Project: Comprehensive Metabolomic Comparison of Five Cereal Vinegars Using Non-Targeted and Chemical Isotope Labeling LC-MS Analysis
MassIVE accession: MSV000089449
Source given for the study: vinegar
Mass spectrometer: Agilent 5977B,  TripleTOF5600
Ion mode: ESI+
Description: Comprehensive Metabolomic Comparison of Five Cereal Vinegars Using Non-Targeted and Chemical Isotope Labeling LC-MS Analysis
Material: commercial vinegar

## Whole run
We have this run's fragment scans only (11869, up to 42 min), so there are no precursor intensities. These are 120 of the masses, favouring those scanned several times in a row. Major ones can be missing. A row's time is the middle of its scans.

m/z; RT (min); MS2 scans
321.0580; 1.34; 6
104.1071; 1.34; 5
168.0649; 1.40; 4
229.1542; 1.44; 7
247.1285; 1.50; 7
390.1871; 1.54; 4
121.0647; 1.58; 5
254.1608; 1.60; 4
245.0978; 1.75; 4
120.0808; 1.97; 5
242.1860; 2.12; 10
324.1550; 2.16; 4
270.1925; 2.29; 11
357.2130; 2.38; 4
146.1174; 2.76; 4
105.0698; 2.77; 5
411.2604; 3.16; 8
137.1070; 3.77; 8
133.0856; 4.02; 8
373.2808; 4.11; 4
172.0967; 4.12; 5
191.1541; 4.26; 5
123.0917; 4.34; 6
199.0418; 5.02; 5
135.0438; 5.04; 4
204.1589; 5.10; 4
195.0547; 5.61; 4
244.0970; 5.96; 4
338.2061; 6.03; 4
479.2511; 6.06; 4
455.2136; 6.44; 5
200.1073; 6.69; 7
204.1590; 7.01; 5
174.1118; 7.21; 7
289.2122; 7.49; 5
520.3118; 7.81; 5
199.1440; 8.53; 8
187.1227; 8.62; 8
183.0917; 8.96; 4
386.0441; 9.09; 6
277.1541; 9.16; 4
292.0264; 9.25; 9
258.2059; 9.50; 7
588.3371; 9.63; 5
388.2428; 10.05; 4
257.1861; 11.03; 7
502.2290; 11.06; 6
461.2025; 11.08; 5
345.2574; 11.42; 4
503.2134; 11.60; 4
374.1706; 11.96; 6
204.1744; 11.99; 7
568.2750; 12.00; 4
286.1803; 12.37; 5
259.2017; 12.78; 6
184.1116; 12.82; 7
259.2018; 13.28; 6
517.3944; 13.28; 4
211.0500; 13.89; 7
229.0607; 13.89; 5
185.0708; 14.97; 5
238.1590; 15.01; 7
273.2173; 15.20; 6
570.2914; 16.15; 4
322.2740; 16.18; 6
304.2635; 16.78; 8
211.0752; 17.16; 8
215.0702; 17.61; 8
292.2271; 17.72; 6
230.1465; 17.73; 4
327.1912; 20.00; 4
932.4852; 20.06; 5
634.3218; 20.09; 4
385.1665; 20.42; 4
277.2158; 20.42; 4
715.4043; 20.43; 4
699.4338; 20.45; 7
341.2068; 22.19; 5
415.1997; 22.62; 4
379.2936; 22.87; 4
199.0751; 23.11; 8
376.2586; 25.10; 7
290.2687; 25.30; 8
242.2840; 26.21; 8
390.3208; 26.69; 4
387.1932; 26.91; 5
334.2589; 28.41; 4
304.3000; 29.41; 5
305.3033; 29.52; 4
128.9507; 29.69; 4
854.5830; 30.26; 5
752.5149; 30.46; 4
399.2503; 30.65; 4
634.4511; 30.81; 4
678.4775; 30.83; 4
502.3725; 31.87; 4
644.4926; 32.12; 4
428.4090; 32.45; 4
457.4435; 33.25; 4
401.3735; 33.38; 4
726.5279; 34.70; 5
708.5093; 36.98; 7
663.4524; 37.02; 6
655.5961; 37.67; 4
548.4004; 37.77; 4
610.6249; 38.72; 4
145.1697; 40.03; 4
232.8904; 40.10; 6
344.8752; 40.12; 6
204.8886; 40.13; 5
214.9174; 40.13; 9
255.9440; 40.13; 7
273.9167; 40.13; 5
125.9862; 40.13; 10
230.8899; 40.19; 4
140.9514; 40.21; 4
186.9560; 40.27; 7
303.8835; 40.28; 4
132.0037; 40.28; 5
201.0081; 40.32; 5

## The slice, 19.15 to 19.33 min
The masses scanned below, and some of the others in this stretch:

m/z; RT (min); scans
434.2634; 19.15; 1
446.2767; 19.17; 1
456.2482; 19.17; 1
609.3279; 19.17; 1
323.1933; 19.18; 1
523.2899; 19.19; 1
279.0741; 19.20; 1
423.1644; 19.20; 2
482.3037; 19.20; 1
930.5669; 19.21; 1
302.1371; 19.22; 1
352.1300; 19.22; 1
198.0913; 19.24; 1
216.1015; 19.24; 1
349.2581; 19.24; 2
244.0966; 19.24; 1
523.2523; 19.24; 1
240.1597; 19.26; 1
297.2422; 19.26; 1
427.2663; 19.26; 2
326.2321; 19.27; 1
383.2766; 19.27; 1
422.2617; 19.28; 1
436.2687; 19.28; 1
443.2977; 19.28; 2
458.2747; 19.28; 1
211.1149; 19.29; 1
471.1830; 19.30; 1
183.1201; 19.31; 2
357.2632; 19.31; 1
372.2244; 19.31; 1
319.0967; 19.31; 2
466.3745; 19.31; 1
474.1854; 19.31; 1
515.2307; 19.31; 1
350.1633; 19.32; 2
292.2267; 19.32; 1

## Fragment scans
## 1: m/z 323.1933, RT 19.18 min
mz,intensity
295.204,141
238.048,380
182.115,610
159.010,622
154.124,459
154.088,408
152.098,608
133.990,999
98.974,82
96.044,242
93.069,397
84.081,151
By mass alone: 154.124 C9H16NO+, 84.081 C5H10N+. Possible markers: 84.081 (lysine or pipecolate immonium). No formula scored well. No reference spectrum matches.

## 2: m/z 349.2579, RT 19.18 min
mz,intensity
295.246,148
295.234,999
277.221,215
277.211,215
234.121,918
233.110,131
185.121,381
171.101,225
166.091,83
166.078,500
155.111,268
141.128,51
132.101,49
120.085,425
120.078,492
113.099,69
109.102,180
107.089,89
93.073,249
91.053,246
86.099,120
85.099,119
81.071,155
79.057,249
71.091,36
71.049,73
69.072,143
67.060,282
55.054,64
Tentative composition C18H37O6+. This ion alone may not settle the call.

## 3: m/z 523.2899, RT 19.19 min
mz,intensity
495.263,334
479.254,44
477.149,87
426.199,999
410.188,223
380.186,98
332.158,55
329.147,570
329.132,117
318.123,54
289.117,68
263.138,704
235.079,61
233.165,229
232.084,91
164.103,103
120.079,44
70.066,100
Losses from the precursor: C2H4 to 495.263. By mass alone: 70.066 C4H8N+. No formula scored well. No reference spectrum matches.

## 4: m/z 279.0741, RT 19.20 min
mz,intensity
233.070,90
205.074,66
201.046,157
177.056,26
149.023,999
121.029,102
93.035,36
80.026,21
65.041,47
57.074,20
Candidate ion formulas, none certain: C16H11N2O3+, score 0.40. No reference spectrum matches.

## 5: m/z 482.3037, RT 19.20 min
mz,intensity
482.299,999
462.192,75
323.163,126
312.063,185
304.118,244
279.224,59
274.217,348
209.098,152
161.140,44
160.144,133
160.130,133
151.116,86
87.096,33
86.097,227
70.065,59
Losses from the precursor: C8H13NO5 to 279.224. By mass alone: 161.140 C6H17N4O+, 160.144 C7H18N3O+, 86.097 C5H12N+, 70.065 C4H8N+. Possible markers: 86.097 (leucine or isoleucine immonium), 70.065 (proline immonium). No formula scored well. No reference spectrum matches.

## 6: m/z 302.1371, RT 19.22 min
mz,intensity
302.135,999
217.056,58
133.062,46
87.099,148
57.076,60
Tentative composition C15H21NNaO4+. This ion alone may not settle the call.

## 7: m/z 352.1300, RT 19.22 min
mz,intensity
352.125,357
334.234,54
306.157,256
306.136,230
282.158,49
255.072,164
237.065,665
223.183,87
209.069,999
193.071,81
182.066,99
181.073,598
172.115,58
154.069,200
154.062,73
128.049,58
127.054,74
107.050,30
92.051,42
By mass alone: 128.049 C9H6N+, 127.054 C10H7+. No formula scored well. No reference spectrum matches.

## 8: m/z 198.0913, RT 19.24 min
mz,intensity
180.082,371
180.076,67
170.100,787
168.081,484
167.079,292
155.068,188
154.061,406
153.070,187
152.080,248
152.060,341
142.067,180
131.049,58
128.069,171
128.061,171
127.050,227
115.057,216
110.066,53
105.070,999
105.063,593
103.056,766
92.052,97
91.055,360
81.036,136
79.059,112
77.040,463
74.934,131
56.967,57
Ion C13H12NO+, likely [M+H]+ of C13H11NO; structure open.

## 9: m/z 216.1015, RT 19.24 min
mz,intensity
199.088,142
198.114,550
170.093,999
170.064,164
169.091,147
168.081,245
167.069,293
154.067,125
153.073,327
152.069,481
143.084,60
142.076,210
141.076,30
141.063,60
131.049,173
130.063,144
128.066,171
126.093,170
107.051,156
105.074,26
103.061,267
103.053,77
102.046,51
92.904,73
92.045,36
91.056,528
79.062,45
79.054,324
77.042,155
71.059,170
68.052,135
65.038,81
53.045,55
Ion C13H14NO2+, likely [M+H]+ of C13H13NO2; structure open. Much of the strong signal is not assigned to this ion.

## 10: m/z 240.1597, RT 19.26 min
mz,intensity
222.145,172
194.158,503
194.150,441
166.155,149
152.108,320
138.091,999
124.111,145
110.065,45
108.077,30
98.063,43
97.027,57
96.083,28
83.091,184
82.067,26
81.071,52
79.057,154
Tentative composition C13H22NO3+. This scan alone may not settle the call.

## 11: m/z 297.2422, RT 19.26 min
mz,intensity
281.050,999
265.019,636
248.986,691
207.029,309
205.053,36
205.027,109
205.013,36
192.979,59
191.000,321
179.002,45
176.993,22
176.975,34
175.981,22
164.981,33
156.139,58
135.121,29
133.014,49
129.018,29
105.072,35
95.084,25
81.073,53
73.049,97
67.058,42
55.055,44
Reads as siloxane background ion. Confidence 0.95.

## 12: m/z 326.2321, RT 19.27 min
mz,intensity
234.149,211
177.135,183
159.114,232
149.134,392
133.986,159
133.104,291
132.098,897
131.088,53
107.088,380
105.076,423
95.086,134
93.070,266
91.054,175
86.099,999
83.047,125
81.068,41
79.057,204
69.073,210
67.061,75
By mass alone: 95.086 C7H11+, 93.070 C7H9+, 91.054 C7H7+. Possible markers: 91.054 (benzyl or tropylium). No formula scored well. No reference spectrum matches.

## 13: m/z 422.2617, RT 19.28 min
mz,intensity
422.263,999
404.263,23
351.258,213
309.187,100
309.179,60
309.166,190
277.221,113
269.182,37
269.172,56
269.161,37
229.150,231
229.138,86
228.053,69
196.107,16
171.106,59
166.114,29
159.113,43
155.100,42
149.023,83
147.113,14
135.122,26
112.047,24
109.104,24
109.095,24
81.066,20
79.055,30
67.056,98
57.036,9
By mass alone: 79.055 C6H7+, 67.056 C5H7+. No formula scored well. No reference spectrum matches.

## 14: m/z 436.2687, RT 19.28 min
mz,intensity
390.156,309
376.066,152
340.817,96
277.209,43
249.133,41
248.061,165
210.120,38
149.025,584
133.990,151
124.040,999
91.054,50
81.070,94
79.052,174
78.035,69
By mass alone: 124.040 C6H6NO2+, 81.070 C6H9+, 78.035 C5H4N+. No formula scored well. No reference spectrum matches.

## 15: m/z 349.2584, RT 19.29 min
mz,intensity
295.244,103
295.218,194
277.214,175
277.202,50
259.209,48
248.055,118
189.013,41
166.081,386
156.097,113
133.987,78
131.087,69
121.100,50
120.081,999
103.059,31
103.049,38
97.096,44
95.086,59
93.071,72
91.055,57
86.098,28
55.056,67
By mass alone: 120.081 C8H10N+, 95.086 C7H11+, 93.071 C7H9+, 91.055 C7H7+. Possible markers: 120.081 (phenylalanine immonium). No formula scored well. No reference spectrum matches.

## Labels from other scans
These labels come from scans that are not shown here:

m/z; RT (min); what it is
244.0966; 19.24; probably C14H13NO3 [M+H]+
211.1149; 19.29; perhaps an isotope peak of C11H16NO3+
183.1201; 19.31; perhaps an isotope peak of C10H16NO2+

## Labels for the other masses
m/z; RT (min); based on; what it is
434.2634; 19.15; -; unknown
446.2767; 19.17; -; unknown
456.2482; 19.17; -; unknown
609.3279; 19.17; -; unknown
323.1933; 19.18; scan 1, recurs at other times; unknown (perhaps background, or a peak's tail)
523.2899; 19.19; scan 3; unknown
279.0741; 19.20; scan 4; unknown
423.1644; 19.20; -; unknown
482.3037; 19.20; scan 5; unknown
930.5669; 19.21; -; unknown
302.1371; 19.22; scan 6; tentatively C15H21NNaO4+
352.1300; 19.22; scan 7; unknown
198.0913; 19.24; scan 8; probably C13H11NO [M+H]+
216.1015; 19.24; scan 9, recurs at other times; probably C13H13NO2 [M+H]+ (the spectrum may be mixed) (perhaps background, or a peak's tail)
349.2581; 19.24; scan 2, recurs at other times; tentatively C18H37O6+ (perhaps background, or a peak's tail)
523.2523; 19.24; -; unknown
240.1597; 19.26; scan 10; tentatively C13H22NO3+
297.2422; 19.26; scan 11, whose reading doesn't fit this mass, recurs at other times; unknown (perhaps background, or a peak's tail)
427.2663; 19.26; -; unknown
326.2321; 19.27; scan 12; unknown
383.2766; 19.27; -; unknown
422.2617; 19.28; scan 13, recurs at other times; unknown (perhaps background, or a peak's tail)
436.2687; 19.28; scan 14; unknown
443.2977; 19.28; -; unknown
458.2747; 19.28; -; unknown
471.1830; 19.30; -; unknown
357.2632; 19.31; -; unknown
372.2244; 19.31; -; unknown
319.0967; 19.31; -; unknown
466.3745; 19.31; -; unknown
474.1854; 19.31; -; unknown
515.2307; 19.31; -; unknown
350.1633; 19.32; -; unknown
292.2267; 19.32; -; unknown